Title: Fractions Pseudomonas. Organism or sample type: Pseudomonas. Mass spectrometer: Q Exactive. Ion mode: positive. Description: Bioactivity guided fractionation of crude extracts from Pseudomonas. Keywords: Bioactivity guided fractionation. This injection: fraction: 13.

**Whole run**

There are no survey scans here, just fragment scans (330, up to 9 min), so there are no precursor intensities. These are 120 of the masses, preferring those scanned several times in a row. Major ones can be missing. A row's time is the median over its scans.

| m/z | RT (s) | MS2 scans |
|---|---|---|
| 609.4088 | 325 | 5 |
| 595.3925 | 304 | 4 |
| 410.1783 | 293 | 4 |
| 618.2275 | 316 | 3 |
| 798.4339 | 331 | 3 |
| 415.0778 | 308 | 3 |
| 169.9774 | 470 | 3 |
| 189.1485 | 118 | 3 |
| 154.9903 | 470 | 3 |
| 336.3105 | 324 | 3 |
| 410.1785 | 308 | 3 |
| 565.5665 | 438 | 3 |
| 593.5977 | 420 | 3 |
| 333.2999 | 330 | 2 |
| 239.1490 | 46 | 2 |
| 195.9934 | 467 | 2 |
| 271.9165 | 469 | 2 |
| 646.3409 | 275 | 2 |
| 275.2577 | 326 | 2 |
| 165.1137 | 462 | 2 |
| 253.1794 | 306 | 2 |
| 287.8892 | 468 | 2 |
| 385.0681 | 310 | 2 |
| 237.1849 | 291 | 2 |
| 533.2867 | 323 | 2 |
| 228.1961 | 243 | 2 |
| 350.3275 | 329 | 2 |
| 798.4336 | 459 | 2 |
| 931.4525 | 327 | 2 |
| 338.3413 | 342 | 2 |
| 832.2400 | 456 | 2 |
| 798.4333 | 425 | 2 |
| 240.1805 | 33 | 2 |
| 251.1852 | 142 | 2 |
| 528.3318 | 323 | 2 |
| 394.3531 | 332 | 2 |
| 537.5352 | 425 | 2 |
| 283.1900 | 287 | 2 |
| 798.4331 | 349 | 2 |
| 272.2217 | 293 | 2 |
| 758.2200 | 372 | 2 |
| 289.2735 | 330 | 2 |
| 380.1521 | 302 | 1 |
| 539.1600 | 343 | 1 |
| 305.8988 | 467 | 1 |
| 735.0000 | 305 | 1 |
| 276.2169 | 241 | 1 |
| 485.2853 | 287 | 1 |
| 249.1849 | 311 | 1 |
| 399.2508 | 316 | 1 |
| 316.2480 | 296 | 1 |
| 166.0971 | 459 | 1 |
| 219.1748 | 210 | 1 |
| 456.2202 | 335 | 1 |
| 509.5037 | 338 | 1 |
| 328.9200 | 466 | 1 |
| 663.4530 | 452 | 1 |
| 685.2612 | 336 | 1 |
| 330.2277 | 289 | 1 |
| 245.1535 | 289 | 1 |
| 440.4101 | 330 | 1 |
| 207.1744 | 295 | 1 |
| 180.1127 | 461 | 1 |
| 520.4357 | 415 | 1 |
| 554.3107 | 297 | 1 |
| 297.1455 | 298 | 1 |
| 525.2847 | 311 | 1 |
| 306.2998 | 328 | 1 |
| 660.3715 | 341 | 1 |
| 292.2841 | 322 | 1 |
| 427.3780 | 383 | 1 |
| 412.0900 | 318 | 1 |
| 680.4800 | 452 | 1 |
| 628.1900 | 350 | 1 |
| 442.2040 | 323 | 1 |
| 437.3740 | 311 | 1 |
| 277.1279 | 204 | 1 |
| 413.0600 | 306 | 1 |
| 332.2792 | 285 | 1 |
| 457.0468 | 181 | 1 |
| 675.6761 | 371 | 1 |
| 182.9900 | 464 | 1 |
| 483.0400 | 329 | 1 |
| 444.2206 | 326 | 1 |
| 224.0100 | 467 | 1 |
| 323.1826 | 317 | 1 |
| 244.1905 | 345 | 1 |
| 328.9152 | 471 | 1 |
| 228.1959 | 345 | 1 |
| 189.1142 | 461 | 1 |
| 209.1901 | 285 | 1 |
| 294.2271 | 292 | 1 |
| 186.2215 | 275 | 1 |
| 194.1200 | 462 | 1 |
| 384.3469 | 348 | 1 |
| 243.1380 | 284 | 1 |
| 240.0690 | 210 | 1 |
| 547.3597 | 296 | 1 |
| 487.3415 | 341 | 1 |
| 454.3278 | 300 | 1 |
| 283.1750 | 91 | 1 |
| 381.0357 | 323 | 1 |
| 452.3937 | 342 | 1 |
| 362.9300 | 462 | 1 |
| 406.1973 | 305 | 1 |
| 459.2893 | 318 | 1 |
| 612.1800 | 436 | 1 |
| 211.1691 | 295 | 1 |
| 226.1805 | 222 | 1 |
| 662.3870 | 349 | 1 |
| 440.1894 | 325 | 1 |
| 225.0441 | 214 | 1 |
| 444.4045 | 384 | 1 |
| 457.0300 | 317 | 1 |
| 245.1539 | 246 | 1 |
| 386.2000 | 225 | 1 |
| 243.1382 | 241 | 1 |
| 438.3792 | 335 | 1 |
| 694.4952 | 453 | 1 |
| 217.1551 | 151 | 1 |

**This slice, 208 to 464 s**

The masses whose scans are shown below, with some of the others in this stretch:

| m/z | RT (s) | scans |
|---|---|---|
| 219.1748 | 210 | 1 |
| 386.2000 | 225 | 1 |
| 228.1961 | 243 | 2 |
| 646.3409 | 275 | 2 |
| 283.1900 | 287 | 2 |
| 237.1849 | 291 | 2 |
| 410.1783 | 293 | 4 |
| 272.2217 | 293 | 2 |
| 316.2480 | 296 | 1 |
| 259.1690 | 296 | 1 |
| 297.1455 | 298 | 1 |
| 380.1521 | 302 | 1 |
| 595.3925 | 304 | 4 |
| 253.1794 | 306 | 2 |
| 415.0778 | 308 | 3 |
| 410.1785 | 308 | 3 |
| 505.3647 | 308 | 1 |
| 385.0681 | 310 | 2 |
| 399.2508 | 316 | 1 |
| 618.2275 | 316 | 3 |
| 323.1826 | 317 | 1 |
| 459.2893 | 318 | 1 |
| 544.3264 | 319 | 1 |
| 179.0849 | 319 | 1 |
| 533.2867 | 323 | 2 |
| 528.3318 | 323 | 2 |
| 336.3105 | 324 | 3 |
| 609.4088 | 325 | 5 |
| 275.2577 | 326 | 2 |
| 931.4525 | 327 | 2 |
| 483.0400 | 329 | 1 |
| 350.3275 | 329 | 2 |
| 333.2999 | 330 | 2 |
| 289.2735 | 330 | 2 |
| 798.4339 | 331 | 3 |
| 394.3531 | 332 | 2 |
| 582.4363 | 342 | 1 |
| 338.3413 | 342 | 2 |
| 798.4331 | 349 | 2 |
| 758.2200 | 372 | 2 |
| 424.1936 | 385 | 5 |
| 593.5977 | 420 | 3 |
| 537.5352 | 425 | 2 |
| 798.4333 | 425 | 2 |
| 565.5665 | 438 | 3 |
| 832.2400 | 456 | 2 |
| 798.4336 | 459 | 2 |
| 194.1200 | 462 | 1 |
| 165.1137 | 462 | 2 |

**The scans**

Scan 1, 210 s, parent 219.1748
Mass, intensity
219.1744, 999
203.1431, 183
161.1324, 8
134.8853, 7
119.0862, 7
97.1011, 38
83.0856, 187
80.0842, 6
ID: Ion C15H23O+, likely [M+H]+ of C15H22O; structure open. Estimated probability 0.70.
Peak assignments: 83.0856 = C6H11+ | 97.1011 = C7H13+ | 161.1324 = C12H17+ (loss of C3H6O) | 203.1431 = C14H19O+ (loss of CH4) | 219.1744 = C15H23O+ precursor

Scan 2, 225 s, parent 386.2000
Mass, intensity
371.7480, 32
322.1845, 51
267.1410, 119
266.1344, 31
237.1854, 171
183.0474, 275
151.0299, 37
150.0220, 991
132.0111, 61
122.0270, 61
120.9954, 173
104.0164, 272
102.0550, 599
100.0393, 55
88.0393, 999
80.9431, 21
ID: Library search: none. Candidate ion formulas, none certain: C19H32NO5S+ 0.71. The first would be C19H31NO5S as [M+H]+. Under C19H32NO5S+: fragments: 322.1845 C18H28NO2S+, 267.1410 C15H23O2S+, 237.1854 C15H25O2+, 183.0474 C9H11O2S+, 150.0220 C4H8NO3S+, 132.0111 C4H6NO2S+, 122.0270 C3H8NO2S+, 120.9954 C3H5O3S+, 104.0164 C3H6NOS+, 102.0550 C4H8NO2+, 100.0393 C4H6NO2+, 88.0393 C3H6NO2+.

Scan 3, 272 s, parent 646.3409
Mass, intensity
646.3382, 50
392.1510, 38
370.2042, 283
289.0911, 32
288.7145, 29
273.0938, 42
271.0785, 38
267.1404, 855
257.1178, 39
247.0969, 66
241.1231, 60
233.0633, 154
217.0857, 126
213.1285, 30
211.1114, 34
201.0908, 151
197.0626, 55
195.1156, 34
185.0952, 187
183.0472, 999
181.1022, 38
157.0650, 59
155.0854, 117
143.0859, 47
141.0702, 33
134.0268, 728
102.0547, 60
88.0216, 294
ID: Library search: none. No confident formula. Small ions: 155.0854 C12H11+, 102.0547 C4H8NO2+.

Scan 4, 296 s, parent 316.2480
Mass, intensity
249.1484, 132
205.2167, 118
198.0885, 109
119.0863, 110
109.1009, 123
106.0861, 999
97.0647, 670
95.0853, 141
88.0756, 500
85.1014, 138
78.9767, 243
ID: Ion formula probably C17H34NO4+. Estimated probability 0.82.
Peak assignments: 85.1014 = C6H13+ | 88.0756 = C4H10NO+ | 95.0853 = C7H11+ | 97.0647 = C6H9O+ | 106.0861 = C4H12NO2+ | 109.1009 = C8H13+ | 119.0863 = C9H11+

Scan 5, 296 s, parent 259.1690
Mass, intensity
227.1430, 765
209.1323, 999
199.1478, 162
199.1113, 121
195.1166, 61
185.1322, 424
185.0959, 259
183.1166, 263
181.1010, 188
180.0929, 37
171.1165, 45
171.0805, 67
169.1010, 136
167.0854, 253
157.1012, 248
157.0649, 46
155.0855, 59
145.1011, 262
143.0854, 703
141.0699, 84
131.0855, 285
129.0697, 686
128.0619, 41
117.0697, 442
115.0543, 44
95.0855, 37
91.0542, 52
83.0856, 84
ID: Ion C17H23O2+, likely [M+H]+ of C17H22O2; structure open. Estimated probability 0.84.
Ranked candidates for C17H22O2 [M+H]+: CCC=Cc1ccccc1C=CCCCC(=O)OC (in silico), p=0.13 | methyl (5S)-6-(3H-inden-1-yl)-5-methylhexanoate, COC(=O)CCCC(C)CC1=CCc2ccccc21, p=0.03 | not listed, p=0.84
Peak assignments: 83.0856 = C6H11+ | 91.0542 = C7H7+ | 115.0543 = C9H7+ | 117.0697 = C9H9+ | 129.0697 = C10H9+ | 131.0855 = C10H11+ | 141.0699 = C11H9+ | 143.0854 = C11H11+ | 145.1011 = C11H13+ | 155.0855 = C12H11+ | 157.0649 = C11H9O+ | 157.1012 = C12H13+ | 169.1010 = C13H13+ (loss of C4H10O2) | 171.0805 = C12H11O+ (loss of C5H12O) | 171.1165 = C13H15+ (loss of C4H8O2) | 181.1010 = C14H13+ | 183.1166 = C14H15+ (loss of C3H8O2) | 185.0959 = C13H13O+ (loss of C4H10O) | 185.1322 = C14H17+ (loss of C3H6O2) | 195.1166 = C15H15+ | 199.1113 = C14H15O+ (loss of C3H8O) | 199.1478 = C15H19+ (loss of C2H4O2) | 209.1323 = C16H17+ | 227.1430 = C16H19O+ (loss of CH4O)

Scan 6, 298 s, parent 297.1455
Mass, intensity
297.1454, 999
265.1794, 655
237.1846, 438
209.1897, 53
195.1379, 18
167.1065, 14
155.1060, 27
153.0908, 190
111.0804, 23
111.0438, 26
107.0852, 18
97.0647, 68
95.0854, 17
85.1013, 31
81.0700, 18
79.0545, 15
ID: Ion formula C17H22NaO3+; adduct and structure open. This ion alone may not settle the call.

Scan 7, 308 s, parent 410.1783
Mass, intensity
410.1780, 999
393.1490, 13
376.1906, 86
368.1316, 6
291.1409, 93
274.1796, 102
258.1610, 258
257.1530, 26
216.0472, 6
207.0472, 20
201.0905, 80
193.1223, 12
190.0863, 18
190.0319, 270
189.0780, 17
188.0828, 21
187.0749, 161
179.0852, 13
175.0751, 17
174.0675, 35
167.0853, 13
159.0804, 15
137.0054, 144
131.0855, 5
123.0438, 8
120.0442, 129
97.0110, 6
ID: Ion C24H28NO3S+, likely [M+H]+ of C24H27NO3S; structure open. Estimated probability 0.84. Class: Benzopyrans.
Peak assignments: 120.0442 = C7H6NO+ | 137.0054 = C7H5OS+ | 159.0804 = C11H11O+ | 167.0853 = C13H11+ | 174.0675 = C11H10O2+• | 175.0751 = C11H11O2+ | 179.0852 = C14H11+ | 187.0749 = C12H11O2+ | 190.0319 = C10H8NOS+ | 190.0863 = C11H12NO2+ | 193.1223 = C12H17O2+ | 201.0905 = C13H13O2+ | 207.0472 = C11H11O2S+ | 257.1530 = C17H21O2+ | 258.1610 = C17H22O2+• | 274.1796 = C17H24NO2+ | 291.1409 = C17H23O2S+ | 376.1906 = C24H26NO3+ (loss of H2S) | 410.1780 = C24H28NO3S+ precursor

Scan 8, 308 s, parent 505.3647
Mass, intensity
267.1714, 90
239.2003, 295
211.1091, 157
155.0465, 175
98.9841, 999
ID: Tentatively the lipid LPA 24:0 (C27H55O7P, [M+H-H2O]+). Estimated probability 0.62.
Peak assignments: 98.9841 = H4O4P+ | 155.0465 = C4H12O4P+ | 211.1091 = C8H20O4P+ | 239.2003 = C15H27O2+ | 267.1714 = C12H28O4P+

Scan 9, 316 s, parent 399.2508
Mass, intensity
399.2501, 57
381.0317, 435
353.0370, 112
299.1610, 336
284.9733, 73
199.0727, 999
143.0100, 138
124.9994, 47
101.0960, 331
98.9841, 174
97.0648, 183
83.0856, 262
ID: Likely Tri(butoxyethyl)phosphate, CCCCOCCOP(=O)(OCCOCCCC)OCCOCCCC (C18H39O7P, [M+H]+). Estimated probability 0.87. Class: Organic phosphoric acids and derivatives.
Ranked candidates for C18H39O7P [M+H]+: Tri(butoxyethyl)phosphate, CCCCOCCOP(=O)(OCCOCCCC)OCCOCCCC, p=0.87 | not listed, p=0.13
Peak assignments: 83.0856 = C6H11+ | 97.0648 = C6H9O+ | 98.9841 = H4O4P+ | 101.0960 = C6H13O+ (*CCOCCCC) | 124.9994 = C2H6O4P+ | 143.0100 = C2H8O5P+ | 199.0727 = C6H16O5P+ | 299.1610 = C12H28O6P+ (*OP(=O)(OCCOCCCC)OCCOCCCC) | 399.2501 = C18H40O7P+ precursor

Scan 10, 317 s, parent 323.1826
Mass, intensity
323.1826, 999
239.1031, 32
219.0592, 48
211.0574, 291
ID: Ion formula probably C16H28NaO5+. This ion alone may not settle the call. Estimated probability 0.67.
Peak assignments: 211.0574 = C8H12NaO5+ | 323.1826 = C16H28NaO5+ precursor

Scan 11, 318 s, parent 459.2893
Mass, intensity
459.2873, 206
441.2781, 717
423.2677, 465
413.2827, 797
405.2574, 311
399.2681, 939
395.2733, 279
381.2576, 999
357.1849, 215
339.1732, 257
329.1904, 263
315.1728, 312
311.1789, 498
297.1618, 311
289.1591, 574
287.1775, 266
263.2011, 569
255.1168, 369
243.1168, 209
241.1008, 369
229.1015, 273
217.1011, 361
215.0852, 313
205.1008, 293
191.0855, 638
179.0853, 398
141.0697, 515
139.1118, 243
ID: Ion formula probably C31H39O3+. Estimated probability 0.78.
Peak assignments: 139.1118 = C9H15O+ | 141.0697 = C11H9+ | 179.0853 = C14H11+ | 191.0855 = C15H11+ | 205.1008 = C16H13+ | 215.0852 = C17H11+ | 217.1011 = C17H13+ | 229.1015 = C18H13+ | 241.1008 = C19H13+ | 243.1168 = C19H15+ | 255.1168 = C20H15+ | 263.2011 = C17H27O2+ | 289.1591 = C21H21O+ | 311.1789 = C24H23+ | 315.1728 = C23H23O+ | 329.1904 = C24H25O+ | 357.1849 = C25H25O2+ | 381.2576 = C29H33+ (loss of C2H6O3) | 395.2733 = C30H35+ (loss of CH2O2 + H2O) | 399.2681 = C29H35O+ (loss of C2H4O2) | 405.2574 = C31H33+ (loss of 3 H2O) | 413.2827 = C30H37O+ (loss of CH2O2) | 423.2677 = C31H35O+ (loss of 2 H2O) | 441.2781 = C31H37O2+ (loss of H2O) | 459.2873 = C31H39O3+ precursor

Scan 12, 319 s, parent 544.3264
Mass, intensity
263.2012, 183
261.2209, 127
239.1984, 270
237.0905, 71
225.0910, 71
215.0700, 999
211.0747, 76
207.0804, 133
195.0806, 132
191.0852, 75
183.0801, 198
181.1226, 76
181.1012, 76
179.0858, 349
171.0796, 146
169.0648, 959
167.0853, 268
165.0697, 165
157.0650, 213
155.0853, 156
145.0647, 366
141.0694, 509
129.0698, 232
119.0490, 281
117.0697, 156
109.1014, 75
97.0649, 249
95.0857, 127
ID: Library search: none. Candidate ion formulas, none certain: C31H46NO7+ 0.81. Under C31H46NO7+: peaks explained: 263.2012 C17H27O2+, 261.2209 C18H29O+, 237.0905 C16H13O2+, 225.0910 C15H13O2+, 215.0700 C13H11O3+, 211.0747 C14H11O2+, 207.0804 C15H11O+, 195.0806 C14H11O+, 191.0852 C15H11+, 183.0801 C13H11O+, 181.1226 C11H17O2+, 181.1012 C14H13+, 179.0858 C14H11+, 171.0796 C12H11O+, 169.0648 C12H9O+, 167.0853 C13H11+, 165.0697 C13H9+, 157.0650 C11H9O+, 155.0853 C12H11+, 145.0647 C10H9O+, 141.0694 C11H9+, 129.0698 C10H9+, 119.0490 C8H7O+, 117.0697 C9H9+, 109.1014 C8H13+, 97.0649 C6H9O+, 95.0857 C7H11+.

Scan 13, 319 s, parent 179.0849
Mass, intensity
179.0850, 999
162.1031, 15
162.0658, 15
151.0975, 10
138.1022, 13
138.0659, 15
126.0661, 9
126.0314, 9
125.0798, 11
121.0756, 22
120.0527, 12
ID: Ion formula probably C14H11+. Possibly formed in the source.

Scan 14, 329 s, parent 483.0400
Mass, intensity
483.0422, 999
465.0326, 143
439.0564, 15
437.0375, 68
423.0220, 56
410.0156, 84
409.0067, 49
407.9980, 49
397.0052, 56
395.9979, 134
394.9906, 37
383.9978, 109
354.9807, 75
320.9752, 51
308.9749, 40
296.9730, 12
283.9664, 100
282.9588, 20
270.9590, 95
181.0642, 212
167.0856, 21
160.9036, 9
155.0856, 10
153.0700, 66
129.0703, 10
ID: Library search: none. Candidate ion formulas, none certain: C22H21BrNaO6+ 0.28.

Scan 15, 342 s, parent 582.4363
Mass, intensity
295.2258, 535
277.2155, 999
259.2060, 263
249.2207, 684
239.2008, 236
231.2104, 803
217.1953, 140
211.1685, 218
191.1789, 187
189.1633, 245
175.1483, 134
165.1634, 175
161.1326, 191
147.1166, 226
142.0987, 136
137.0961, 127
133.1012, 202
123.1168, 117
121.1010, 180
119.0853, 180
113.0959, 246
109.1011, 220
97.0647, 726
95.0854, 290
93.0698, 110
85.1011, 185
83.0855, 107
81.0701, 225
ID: Ion formula probably C33H60NO7+. Estimated probability 0.58.
Peak assignments: 81.0701 = C6H9+ | 83.0855 = C6H11+ | 85.1011 = C6H13+ | 93.0698 = C7H9+ | 95.0854 = C7H11+ | 97.0647 = C6H9O+ | 109.1011 = C8H13+ | 113.0959 = C7H13O+ | 119.0853 = C9H11+ | 121.1010 = C9H13+ | 123.1168 = C9H15+ | 133.1012 = C10H13+ | 137.0961 = C9H13O+ | 147.1166 = C11H15+ | 161.1326 = C12H17+ | 165.1634 = C12H21+ | 175.1483 = C13H19+ | 189.1633 = C14H21+ | 191.1789 = C14H23+ | 211.1685 = C13H23O2+ | 217.1953 = C16H25+ | 231.2104 = C17H27+ | 239.2008 = C15H27O2+ | 249.2207 = C17H29O+ | 259.2060 = C18H27O+ | 277.2155 = C18H29O2+ | 295.2258 = C18H31O3+

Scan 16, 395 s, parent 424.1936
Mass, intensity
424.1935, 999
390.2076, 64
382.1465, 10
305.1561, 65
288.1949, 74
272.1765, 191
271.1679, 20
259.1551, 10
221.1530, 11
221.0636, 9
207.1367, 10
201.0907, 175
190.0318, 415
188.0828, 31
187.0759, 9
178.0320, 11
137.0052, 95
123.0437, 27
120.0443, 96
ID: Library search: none. Candidate ion formulas, none certain: C25H30NO3S+ 0.90. The first would be C25H29NO3S as [M+H]+. Under C25H30NO3S+: peaks explained: 390.2076 C25H28NO3+, 305.1561 C18H25O2S+, 288.1949 C18H26NO2+, 271.1679 C18H23O2+, 201.0907 C13H13O2+, 190.0318 C10H8NOS+, 137.0052 C7H5OS+, 123.0437 C7H7O2+, 120.0443 C7H6NO+.

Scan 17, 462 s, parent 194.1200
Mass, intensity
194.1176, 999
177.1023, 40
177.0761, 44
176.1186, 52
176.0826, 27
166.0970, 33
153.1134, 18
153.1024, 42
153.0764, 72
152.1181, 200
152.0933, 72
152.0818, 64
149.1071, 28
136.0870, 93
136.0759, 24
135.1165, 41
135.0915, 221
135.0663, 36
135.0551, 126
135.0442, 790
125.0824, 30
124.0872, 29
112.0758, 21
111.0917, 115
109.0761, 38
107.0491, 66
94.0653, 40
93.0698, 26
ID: Ion formula probably C11H16NO2+. Estimated probability 0.75.
Peak assignments: 94.0653 = C6H8N+ | 107.0491 = C7H7O+ (loss of C4H9NO) | 135.0442 = C8H7O2+ (loss of C3H9N) | 135.1165 = C10H15+ (loss of CHNO2) | 194.1176 = C11H16NO2+ precursor

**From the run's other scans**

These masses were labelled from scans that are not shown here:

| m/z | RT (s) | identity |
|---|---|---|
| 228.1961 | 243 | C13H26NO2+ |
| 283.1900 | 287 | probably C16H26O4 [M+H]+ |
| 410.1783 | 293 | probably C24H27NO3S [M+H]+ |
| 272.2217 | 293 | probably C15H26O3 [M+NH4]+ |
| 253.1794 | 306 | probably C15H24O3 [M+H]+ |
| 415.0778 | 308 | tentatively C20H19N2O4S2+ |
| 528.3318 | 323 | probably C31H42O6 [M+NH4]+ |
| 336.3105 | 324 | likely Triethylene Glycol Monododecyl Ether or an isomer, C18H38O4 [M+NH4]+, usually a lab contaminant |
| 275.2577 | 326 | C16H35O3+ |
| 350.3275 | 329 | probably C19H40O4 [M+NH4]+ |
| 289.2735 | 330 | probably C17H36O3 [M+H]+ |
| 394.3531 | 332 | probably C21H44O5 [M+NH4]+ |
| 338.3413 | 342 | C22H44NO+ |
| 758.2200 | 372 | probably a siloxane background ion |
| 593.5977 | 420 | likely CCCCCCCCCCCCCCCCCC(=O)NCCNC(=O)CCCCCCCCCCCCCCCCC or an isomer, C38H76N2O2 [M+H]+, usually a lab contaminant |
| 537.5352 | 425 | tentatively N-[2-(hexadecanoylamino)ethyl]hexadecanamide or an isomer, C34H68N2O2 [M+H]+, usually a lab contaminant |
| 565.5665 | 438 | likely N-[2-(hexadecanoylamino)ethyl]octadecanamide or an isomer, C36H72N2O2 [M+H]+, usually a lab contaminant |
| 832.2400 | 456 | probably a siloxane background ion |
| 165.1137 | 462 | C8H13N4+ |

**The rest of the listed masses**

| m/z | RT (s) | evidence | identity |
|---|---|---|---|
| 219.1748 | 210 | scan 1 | probably C15H22O [M+H]+ |
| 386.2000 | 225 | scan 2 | unknown |
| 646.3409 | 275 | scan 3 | unknown |
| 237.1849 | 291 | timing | probably [M+H-H2O]+ of the molecule that gives 272.2217 (C15H26O3) |
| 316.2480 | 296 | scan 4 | tentatively C17H34NO4+ |
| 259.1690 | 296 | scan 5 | probably C17H22O2 [M+H]+ |
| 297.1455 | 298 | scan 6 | probably C17H22NaO3+ |
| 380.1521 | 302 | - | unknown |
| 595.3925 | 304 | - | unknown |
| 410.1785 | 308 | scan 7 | probably C24H27NO3S [M+H]+ |
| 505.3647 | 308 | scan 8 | tentatively LPA 24:0, C27H55O7P [M+H-H2O]+ |
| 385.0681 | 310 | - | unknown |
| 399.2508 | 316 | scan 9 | likely Tri(butoxyethyl)phosphate, C18H39O7P [M+H]+, usually a lab contaminant |
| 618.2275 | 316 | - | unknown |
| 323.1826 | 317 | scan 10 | tentatively C16H28NaO5+ |
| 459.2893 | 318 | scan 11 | tentatively C31H39O3+ |
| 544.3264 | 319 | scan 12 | unknown |
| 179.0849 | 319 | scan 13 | tentatively C14H11+ |
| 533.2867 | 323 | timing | probably [M+Na]+ of the molecule that gives 528.3318 (C31H42O6) |
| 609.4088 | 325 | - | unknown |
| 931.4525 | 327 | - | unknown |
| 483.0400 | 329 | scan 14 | unknown |
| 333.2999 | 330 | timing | probably [M+H]+ of the molecule that gives 350.3275 (C19H40O4) |
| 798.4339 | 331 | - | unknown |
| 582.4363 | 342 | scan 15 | tentatively C33H60NO7+ |
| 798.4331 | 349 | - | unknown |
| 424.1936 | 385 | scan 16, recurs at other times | unknown (perhaps background, or a peak's tail) |
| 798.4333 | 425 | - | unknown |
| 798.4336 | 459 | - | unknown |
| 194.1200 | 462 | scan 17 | tentatively C11H16NO2+ |

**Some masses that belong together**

- At 293 s, 2 masses probably come from one molecule, C15H26O3: 272.2217 [M+NH4]+ and 237.1849 [M+H-H2O]+.
- At 323 s, 2 masses probably come from one molecule, C31H42O6: 528.3318 [M+NH4]+ and 533.2867 [M+Na]+.
- At 329 s, 2 masses probably come from one molecule, C19H40O4: 350.3275 [M+NH4]+ and 333.2999 [M+H]+.